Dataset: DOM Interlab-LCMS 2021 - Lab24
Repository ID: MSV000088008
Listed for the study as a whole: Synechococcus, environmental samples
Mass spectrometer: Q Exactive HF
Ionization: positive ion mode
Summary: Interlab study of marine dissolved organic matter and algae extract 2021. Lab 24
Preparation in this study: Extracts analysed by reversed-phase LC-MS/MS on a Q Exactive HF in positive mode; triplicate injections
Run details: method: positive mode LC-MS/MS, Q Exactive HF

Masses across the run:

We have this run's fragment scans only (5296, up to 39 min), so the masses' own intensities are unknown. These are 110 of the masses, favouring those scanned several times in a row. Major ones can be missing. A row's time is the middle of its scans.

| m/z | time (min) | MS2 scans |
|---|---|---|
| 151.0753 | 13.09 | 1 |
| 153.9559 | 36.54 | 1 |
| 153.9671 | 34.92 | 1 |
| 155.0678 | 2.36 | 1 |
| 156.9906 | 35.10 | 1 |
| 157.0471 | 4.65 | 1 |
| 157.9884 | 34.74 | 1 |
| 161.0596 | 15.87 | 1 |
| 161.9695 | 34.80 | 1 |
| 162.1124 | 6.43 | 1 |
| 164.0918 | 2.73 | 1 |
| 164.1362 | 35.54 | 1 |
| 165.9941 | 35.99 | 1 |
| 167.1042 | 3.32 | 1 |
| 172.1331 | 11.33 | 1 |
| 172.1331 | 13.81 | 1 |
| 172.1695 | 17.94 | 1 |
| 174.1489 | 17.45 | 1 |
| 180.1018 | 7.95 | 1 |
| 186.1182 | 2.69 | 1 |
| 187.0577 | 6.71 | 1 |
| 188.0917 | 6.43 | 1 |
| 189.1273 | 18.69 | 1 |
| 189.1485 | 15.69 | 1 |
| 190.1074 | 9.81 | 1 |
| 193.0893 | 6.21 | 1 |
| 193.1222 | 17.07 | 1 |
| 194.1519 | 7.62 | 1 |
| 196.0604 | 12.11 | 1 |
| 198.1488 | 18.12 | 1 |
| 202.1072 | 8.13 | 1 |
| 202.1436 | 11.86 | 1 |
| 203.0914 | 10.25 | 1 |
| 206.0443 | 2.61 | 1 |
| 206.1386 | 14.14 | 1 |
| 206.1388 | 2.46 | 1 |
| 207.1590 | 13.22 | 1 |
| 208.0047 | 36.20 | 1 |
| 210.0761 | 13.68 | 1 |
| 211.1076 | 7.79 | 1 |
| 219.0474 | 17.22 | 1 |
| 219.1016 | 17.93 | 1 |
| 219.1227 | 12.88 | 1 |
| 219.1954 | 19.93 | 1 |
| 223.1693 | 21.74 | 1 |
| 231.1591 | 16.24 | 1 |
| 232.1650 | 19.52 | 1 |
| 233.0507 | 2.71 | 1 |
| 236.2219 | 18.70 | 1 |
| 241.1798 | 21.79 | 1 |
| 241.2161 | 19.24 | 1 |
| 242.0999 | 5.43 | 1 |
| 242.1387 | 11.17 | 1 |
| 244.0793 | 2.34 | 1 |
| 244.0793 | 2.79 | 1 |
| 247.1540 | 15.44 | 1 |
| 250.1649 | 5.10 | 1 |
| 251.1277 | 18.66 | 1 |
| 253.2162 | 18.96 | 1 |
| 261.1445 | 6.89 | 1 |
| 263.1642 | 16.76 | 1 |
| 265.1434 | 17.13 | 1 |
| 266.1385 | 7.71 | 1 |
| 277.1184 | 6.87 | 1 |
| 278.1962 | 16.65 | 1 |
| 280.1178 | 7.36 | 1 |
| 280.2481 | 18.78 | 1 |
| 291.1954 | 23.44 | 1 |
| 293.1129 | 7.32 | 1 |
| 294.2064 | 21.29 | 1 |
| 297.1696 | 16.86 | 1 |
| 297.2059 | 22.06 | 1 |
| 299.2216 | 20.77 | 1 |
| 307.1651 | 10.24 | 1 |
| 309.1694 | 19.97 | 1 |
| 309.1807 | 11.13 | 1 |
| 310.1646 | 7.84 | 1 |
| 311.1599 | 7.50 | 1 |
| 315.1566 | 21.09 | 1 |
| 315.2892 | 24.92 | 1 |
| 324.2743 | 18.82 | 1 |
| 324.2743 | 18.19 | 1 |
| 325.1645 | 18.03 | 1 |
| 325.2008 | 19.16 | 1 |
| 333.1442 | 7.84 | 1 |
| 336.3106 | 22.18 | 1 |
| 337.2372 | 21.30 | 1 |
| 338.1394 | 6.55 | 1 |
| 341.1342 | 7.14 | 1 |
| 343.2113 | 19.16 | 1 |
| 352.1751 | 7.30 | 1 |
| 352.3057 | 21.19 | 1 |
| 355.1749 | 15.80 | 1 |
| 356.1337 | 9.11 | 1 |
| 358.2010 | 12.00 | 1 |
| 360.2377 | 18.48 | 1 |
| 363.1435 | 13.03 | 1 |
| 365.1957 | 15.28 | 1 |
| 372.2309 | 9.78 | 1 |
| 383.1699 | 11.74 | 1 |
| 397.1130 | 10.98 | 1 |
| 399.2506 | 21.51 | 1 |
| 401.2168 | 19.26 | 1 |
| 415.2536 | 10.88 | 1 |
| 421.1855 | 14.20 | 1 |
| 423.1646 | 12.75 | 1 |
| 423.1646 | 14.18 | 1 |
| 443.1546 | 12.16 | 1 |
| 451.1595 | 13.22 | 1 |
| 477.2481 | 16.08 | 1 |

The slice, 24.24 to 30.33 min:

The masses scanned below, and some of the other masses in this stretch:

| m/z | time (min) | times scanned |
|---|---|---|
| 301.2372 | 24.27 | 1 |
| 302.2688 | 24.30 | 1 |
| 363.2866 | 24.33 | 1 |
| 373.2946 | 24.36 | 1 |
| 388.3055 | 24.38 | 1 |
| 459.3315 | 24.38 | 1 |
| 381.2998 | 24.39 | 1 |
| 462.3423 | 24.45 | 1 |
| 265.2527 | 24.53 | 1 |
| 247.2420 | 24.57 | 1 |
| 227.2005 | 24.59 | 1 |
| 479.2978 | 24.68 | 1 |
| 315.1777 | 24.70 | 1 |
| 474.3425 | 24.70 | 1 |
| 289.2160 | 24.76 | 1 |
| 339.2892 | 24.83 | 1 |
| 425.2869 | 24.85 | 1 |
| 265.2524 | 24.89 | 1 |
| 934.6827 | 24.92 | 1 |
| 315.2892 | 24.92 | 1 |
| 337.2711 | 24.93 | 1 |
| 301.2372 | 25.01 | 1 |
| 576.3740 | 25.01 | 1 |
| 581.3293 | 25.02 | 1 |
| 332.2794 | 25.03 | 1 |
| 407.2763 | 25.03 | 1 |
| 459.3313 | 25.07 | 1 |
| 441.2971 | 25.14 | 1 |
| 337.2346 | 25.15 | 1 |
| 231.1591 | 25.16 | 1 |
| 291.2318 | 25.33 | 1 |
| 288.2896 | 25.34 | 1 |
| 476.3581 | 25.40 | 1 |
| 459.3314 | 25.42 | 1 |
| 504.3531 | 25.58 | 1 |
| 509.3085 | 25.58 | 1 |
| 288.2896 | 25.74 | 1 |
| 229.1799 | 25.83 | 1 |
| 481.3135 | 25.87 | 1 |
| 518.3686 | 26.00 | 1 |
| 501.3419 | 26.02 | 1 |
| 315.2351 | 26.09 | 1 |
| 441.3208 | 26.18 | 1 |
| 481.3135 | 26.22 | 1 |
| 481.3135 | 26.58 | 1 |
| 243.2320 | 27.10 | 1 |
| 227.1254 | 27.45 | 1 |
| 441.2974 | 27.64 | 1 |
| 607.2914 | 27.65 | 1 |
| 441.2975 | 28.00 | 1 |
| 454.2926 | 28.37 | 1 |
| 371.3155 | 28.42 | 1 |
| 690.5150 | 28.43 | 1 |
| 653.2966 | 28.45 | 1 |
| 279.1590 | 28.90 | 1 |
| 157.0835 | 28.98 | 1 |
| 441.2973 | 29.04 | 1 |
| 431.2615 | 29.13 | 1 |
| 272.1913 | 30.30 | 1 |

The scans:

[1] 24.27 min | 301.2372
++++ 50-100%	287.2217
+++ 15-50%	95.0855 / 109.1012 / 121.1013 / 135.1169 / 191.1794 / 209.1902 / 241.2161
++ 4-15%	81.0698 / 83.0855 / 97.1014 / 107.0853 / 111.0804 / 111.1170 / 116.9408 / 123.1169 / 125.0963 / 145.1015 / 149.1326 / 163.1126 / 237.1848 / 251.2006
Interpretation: The ion is C17H33O4+. Likely class: Fatty Acyls.
Assigned peaks: m/z 287.2217 C16H31O4+ loss of CH2; m/z 251.2006 C16H27O2+; m/z 241.2161 C15H29O2+ loss of C2H4O2; m/z 237.1848 C15H25O2+; m/z 209.1902 C14H25O+ loss of C3H8O3; m/z 191.1794 C14H23+; m/z 163.1126 C11H15O+; m/z 149.1326 C11H17+; m/z 145.1015 C11H13+; m/z 135.1169 C10H15+; m/z 125.0963 C8H13O+; m/z 123.1169 C9H15+; m/z 121.1013 C9H13+; m/z 111.1170 C8H15+; m/z 111.0804 C7H11O+; m/z 109.1012 C8H13+; m/z 107.0853 C8H11+; m/z 97.1014 C7H13+; m/z 95.0855 C7H11+; m/z 83.0855 C6H11+; m/z 81.0698 C6H9+

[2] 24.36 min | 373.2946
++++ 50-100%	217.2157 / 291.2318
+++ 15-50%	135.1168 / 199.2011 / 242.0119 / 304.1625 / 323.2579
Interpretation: C21H41O5+; most likely C21H40O5 as [M+H]+. No structure assigned.
Structure candidates for C21H40O5 [M+H]+, most likely first: 24% methyl 13-hydroxy-9,10-dimethoxyoctadec-11-enoate, CCCCCC(O)C=CC(OC)C(CCCCCCCC(=O)OC)OC; 4% 14-methoxy-2-methoxycarbonyloctadecanoic acid, CCCCC(CCCCCCCCCCCC(C(=O)O)C(=O)OC)OC; 3% dimethyl 8-hydroxy-2,2,14,14-tetramethylpentadecanedioate, COC(=O)C(C)(C)CCCCCC(O)CCCCCC(C)(C)C(=O)OC; 69% not listed
Assigned peaks: m/z 323.2579 C20H35O3+; m/z 291.2318 C19H31O2+; m/z 217.2157 C13H29O2+; m/z 135.1168 C10H15+

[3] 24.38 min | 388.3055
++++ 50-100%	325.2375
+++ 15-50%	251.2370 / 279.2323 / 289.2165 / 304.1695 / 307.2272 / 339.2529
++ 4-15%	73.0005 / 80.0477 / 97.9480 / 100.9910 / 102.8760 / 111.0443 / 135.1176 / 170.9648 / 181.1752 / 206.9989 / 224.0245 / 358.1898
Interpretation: C21H42NO5+; most likely C21H38O5 as [M+NH4]+. No structure assigned.
Assigned peaks: m/z 339.2529 C20H35O4+; m/z 325.2375 C19H33O4+; m/z 307.2272 C19H31O3+; m/z 289.2165 C19H29O2+; m/z 279.2323 C18H31O2+; m/z 251.2370 C17H31O+; m/z 135.1176 C10H15+; m/z 111.0443 C6H7O2+

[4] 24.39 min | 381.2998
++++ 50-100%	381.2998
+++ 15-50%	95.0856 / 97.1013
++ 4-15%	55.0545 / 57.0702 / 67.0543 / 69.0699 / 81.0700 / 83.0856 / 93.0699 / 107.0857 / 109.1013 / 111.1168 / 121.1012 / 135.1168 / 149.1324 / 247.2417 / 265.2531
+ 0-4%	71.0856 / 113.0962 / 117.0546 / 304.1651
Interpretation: The ion is C23H41O4+. Likely class: Glycerolipids.
Assigned peaks: m/z 381.2998 C23H41O4+ precursor; m/z 265.2531 C18H33O+; m/z 247.2417 C18H31+; m/z 149.1324 C11H17+; m/z 135.1168 C10H15+; m/z 121.1012 C9H13+; m/z 117.0546 C5H9O3+; m/z 113.0962 C7H13O+; m/z 111.1168 C8H15+; m/z 109.1013 C8H13+; m/z 107.0857 C8H11+; m/z 97.1013 C7H13+; m/z 95.0856 C7H11+; m/z 93.0699 C7H9+; m/z 83.0856 C6H11+; m/z 81.0700 C6H9+; m/z 71.0856 C5H11+; m/z 69.0699 C5H9+; m/z 67.0543 C5H7+; m/z 57.0702 C4H9+; m/z 55.0545 C4H7+

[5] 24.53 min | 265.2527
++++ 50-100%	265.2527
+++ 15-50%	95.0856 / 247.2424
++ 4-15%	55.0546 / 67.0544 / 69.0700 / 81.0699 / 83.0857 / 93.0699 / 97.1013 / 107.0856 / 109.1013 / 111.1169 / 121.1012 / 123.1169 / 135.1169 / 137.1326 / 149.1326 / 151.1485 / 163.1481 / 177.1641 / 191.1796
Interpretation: C18H34O2, seen as [M+H-H2O]+: FA 18:1. Double-bond position and branching are not determined. Belongs to fatty acid.
Assigned peaks: m/z 265.2527 C18H33O+ precursor; m/z 247.2424 C18H31+ loss of H2O; m/z 191.1796 C14H23+ loss of C4H10O; m/z 177.1641 C13H21+ loss of C5H12O; m/z 163.1481 C12H19+; m/z 151.1485 C11H19+; m/z 149.1326 C11H17+; m/z 137.1326 C10H17+; m/z 135.1169 C10H15+; m/z 123.1169 C9H15+; m/z 121.1012 C9H13+; m/z 111.1169 C8H15+; m/z 109.1013 C8H13+; m/z 107.0856 C8H11+; m/z 97.1013 C7H13+; m/z 95.0856 C7H11+; m/z 93.0699 C7H9+; m/z 83.0857 C6H11+; m/z 81.0699 C6H9+; m/z 69.0700 C5H9+; m/z 67.0544 C5H7+; m/z 55.0546 C4H7+

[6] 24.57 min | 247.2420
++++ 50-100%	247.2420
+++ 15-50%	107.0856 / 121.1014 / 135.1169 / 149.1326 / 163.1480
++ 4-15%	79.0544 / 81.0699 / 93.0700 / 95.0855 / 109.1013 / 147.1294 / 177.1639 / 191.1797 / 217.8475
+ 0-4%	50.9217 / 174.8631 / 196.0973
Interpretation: Appears at about the same time as scan 5, and the two masses fit one molecule, C18H34O2, as [M+H-H2O]+ there and [M+H-2H2O]+ here. The ion is then C18H31+.
Assigned peaks: m/z 247.2420 C18H31+ precursor; m/z 191.1797 C14H23+ loss of C4H8; m/z 177.1639 C13H21+ loss of C5H10; m/z 163.1480 C12H19+ loss of C6H12; m/z 149.1326 C11H17+ loss of C7H14; m/z 135.1169 C10H15+; m/z 121.1014 C9H13+; m/z 109.1013 C8H13+; m/z 107.0856 C8H11+; m/z 95.0855 C7H11+; m/z 93.0700 C7H9+; m/z 81.0699 C6H9+; m/z 79.0544 C6H7+

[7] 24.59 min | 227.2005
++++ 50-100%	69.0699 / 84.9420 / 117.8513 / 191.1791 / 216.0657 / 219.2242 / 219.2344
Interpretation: Ion formula probably C14H27O2+.

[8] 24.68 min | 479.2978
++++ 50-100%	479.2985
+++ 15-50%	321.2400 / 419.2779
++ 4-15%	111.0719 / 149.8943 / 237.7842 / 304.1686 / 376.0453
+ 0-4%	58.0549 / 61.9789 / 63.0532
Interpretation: C25H44NaO7+; most likely C25H44O7 as [M+Na]+. No structure assigned.
Assigned peaks: m/z 479.2985 C25H44NaO7+ precursor; m/z 419.2779 C23H40NaO5+ loss of C2H4O2; m/z 321.2400 C18H34NaO3+

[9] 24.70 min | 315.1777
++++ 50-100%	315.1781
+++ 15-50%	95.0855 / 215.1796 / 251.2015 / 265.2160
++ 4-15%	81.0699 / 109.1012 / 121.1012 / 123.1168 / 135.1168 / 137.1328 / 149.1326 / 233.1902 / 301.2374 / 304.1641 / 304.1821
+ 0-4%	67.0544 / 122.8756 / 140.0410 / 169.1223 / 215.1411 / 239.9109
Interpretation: Small ions: 149.1326 C11H17+, 137.1328 C10H17+, 135.1168 C10H15+, 123.1168 C9H15+, 121.1012 C9H13+, 109.1012 C8H13+, 95.0855 C7H11+, 81.0699 C6H9+, 67.0544 C5H7+.

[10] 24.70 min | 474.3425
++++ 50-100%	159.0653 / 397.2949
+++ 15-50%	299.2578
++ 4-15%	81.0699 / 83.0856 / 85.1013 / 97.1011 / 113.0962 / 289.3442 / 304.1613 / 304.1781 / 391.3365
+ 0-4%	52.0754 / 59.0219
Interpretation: Elutes with scan 8, and together they fit one molecule, C25H44O7, as [M+Na]+ there and [M+NH4]+ here. That would make the ion C25H48NO7+.
Assigned peaks: m/z 397.2949 C23H41O5+ loss of C2H7NO2; m/z 299.2578 C18H35O3+; m/z 159.0653 C7H11O4+; m/z 113.0962 C7H13O+; m/z 97.1011 C7H13+; m/z 85.1013 C6H13+; m/z 83.0856 C6H11+; m/z 81.0699 C6H9+

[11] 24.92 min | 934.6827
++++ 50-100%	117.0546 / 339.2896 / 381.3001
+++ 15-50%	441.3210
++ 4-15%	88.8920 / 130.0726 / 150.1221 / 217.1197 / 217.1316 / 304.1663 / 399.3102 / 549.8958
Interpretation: C50H96NO14+; most likely C25H46O7 as [2M+NH4]+. No structure assigned. This ion alone may not settle the call.
Assigned peaks: m/z 441.3210 C25H45O6+; m/z 399.3102 C23H43O5+; m/z 381.3001 C23H41O4+; m/z 339.2896 C21H39O3+; m/z 304.1663 C18H24O4+•; m/z 117.0546 C5H9O3+

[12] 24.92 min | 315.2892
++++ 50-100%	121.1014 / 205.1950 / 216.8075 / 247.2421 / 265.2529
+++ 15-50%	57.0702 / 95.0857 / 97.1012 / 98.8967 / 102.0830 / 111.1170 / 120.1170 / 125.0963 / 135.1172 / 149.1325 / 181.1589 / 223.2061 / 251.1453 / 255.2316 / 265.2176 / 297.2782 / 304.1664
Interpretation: C19H39O3+; most likely C19H38O3 as [M+H]+. No structure assigned. Likely class: Fatty Acyls.
Assigned peaks: m/z 297.2782 C19H37O2+ loss of H2O; m/z 265.2529 C18H33O+; m/z 255.2316 C16H31O2+ loss of C3H8O; m/z 247.2421 C18H31+; m/z 149.1325 C11H17+; m/z 135.1172 C10H15+; m/z 125.0963 C8H13O+; m/z 121.1014 C9H13+; m/z 111.1170 C8H15+; m/z 97.1012 C7H13+; m/z 95.0857 C7H11+; m/z 57.0702 C4H9+

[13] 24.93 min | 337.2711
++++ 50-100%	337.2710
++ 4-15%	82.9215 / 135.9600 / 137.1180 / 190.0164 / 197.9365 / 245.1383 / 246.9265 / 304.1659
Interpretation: Elutes with scan 12, and the two masses fit one molecule, C19H38O3, as [M+H]+ there and [M+Na]+ here. That would make the ion C19H38NaO3+.

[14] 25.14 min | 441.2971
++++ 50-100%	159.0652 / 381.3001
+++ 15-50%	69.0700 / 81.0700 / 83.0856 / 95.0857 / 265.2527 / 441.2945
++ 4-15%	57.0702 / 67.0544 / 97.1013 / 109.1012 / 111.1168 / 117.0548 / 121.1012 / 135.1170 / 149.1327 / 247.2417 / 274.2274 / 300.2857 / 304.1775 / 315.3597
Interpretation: C26H42NaO4+; most likely C26H42O4 as [M+Na]+. No structure assigned. Likely class: Benzene and substituted derivatives. This ion alone may not settle the call.
Assigned peaks: m/z 441.2945 C26H42NaO4+ precursor; m/z 381.3001 C23H41O4+ loss of C3HNa; m/z 265.2527 C18H33O+; m/z 247.2417 C18H31+; m/z 159.0652 C7H11O4+; m/z 149.1327 C11H17+; m/z 135.1170 C10H15+; m/z 121.1012 C9H13+; m/z 117.0548 C5H9O3+; m/z 111.1168 C8H15+; m/z 109.1012 C8H13+; m/z 97.1013 C7H13+; m/z 95.0857 C7H11+; m/z 83.0856 C6H11+; m/z 81.0700 C6H9+; m/z 69.0700 C5H9+; m/z 67.0544 C5H7+; m/z 57.0702 C4H9+

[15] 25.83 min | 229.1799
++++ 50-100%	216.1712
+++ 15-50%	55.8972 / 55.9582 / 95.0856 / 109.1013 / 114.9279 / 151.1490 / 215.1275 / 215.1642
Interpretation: C13H25O3+; most likely C13H24O3 as [M+H]+. No structure assigned.
Assigned peaks: m/z 215.1642 C12H23O3+ loss of CH2; m/z 151.1490 C11H19+ loss of C2H6O3; m/z 109.1013 C8H13+; m/z 95.0856 C7H11+

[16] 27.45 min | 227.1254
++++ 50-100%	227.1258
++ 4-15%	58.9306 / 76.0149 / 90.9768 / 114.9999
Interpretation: Ion formula probably C10H20NaO4+.

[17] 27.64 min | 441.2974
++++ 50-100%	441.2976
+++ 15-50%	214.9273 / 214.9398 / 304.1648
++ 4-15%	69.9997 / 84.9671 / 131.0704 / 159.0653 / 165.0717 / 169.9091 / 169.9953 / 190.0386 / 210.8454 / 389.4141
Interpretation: The ion is C26H42NaO4+. This ion alone may not settle the call.

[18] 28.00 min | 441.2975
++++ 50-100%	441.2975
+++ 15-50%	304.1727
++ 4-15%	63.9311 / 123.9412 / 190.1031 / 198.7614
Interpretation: The ion is C26H42NaO4+. This ion alone may not settle the call.

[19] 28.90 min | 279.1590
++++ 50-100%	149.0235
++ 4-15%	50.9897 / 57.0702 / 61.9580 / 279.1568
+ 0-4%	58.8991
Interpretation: C16H23O4+; most likely C16H22O4 as [M+H]+. No structure assigned. Likely class: Benzene and substituted derivatives.
Assigned peaks: m/z 279.1568 C16H23O4+ precursor; m/z 149.0235 C8H5O3+; m/z 57.0702 C4H9+

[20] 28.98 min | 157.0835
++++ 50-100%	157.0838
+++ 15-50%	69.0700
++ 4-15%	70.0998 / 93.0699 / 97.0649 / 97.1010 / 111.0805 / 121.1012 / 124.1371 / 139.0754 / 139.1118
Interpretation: C6H14NaO3+; most likely C6H14O3 as [M+Na]+. No structure assigned.

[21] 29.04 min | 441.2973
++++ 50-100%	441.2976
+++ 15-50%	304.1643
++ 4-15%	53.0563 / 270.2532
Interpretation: [M+Na]+ of C26H42O4; a weak lead is Diisononyl phthalate, CC(C)CCCCCCOC(=O)c1ccccc1C(=O)OCCCCCCC(C)C or something close to it. Likely class: Benzene and substituted derivatives. This ion alone may not settle the call.
Assigned peaks: m/z 441.2976 C26H42NaO4+ precursor; m/z 304.1643 C16H25NaO4+•

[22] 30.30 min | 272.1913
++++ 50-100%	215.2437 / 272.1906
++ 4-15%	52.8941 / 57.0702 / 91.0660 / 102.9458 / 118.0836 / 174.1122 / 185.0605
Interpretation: Small ions: 57.0702 C4H9+.

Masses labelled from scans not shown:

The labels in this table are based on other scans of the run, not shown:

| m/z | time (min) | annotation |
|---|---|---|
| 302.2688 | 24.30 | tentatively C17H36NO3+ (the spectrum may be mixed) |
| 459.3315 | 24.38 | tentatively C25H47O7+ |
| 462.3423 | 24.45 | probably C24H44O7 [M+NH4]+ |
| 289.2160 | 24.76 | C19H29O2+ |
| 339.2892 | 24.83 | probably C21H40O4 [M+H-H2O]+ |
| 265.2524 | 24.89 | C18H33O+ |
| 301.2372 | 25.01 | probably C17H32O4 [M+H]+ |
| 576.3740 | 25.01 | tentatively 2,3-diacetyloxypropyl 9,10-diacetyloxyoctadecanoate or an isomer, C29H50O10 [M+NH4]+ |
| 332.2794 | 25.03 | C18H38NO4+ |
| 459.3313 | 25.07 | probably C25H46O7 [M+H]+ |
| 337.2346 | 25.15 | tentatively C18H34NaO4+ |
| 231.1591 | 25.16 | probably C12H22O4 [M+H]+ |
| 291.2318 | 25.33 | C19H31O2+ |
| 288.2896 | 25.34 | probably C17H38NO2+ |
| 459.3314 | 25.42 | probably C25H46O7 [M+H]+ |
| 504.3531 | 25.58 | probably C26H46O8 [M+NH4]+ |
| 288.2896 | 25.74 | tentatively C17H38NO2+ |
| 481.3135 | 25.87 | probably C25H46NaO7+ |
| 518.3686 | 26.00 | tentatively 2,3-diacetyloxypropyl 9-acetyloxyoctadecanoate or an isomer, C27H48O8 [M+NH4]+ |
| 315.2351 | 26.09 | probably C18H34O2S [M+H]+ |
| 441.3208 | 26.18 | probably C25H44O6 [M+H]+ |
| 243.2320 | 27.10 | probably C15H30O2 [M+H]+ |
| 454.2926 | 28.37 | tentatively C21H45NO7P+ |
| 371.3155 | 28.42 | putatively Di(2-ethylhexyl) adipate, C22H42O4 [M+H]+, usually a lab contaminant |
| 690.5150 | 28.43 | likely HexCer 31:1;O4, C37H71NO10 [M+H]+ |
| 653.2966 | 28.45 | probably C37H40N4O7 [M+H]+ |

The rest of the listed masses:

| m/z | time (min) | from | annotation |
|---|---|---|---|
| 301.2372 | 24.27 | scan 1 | C17H33O4+ |
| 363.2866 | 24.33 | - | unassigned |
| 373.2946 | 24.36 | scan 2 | probably C21H40O5 [M+H]+ |
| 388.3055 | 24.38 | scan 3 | probably C21H38O5 [M+NH4]+ |
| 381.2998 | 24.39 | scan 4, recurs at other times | C23H41O4+ (perhaps background, or a peak's tail) |
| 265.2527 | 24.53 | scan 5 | putatively FA 18:1, C18H34O2 [M+H-H2O]+ |
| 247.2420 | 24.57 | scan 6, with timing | probably [M+H-2H2O]+ of the molecule that gives 265.2527 (putatively FA 18:1) |
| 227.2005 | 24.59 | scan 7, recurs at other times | tentatively C14H27O2+ (perhaps background, or a peak's tail) |
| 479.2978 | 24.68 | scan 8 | probably C25H44O7 [M+Na]+ |
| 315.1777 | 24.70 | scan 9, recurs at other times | unassigned (perhaps background, or a peak's tail) |
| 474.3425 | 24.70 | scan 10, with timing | probably [M+NH4]+ of the molecule that gives 479.2978 (C25H44O7) |
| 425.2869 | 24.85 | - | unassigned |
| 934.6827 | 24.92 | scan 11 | probably C25H46O7 [2M+NH4]+ |
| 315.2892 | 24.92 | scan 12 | probably C19H38O3 [M+H]+ |
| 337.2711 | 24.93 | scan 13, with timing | probably [M+Na]+ of the molecule that gives 315.2892 (C19H38O3) |
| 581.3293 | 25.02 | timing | probably [M+Na]+ of the molecule that gives 576.3740 (C29H50O10) |
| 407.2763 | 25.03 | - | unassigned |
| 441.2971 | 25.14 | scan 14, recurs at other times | probably C26H42O4 [M+Na]+ (perhaps background, or a peak's tail) |
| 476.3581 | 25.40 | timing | probably [M+NH4]+ of the molecule that gives 459.3314 (C25H46O7) |
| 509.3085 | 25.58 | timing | probably [M+Na]+ of the molecule that gives 504.3531 (C26H46O8) |
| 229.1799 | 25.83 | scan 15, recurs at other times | probably C13H24O3 [M+H]+ (perhaps background, or a peak's tail) |
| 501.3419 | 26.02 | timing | probably [M+H]+ of the molecule that gives 518.3686 (C27H48O8) |
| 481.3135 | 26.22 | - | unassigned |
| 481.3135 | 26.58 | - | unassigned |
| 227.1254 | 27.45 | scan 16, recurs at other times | tentatively C10H20NaO4+ (perhaps background, or a peak's tail) |
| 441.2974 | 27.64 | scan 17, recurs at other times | probably C26H42NaO4+ (perhaps background, or a peak's tail) |
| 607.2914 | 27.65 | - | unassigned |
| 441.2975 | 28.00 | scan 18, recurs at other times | probably C26H42NaO4+ (perhaps background, or a peak's tail) |
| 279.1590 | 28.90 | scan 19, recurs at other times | probably C16H22O4 [M+H]+ (perhaps background, or a peak's tail) |
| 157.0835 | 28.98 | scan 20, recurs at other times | probably C6H14O3 [M+Na]+ (perhaps background, or a peak's tail) |
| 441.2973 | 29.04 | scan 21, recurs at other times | tentatively Diisononyl phthalate or an isomer, C26H42O4 [M+Na]+, usually a lab contaminant (perhaps background, or a peak's tail) |
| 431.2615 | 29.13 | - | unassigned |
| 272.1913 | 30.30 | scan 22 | unassigned |

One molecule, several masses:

- At 24.53 min, 2 masses probably come from one molecule, putatively FA 18:1 (C18H34O2): 265.2527 [M+H-H2O]+ and 247.2420 [M+H-2H2O]+.
- At 24.68 min, 2 masses probably come from one molecule, C25H44O7: 479.2978 [M+Na]+ and 474.3425 [M+NH4]+.
- At 24.92 min, 2 masses probably come from one molecule, C19H38O3: 315.2892 [M+H]+ and 337.2711 [M+Na]+.
- At 25.01 min, 2 masses probably come from one molecule, tentatively 2,3-diacetyloxypropyl 9,10-diacetyloxyoctadecanoate or an isomer (C29H50O10): 576.3740 [M+NH4]+ and 581.3293 [M+Na]+.
- At 25.42 min, 2 masses probably come from one molecule, C25H46O7: 459.3314 [M+H]+ and 476.3581 [M+NH4]+.
- At 25.58 min, 2 masses probably come from one molecule, C26H46O8: 504.3531 [M+NH4]+ and 509.3085 [M+Na]+.
- At 26.00 min, 2 masses probably come from one molecule, tentatively 2,3-diacetyloxypropyl 9-acetyloxyoctadecanoate or an isomer (C27H48O8): 518.3686 [M+NH4]+ and 501.3419 [M+H]+.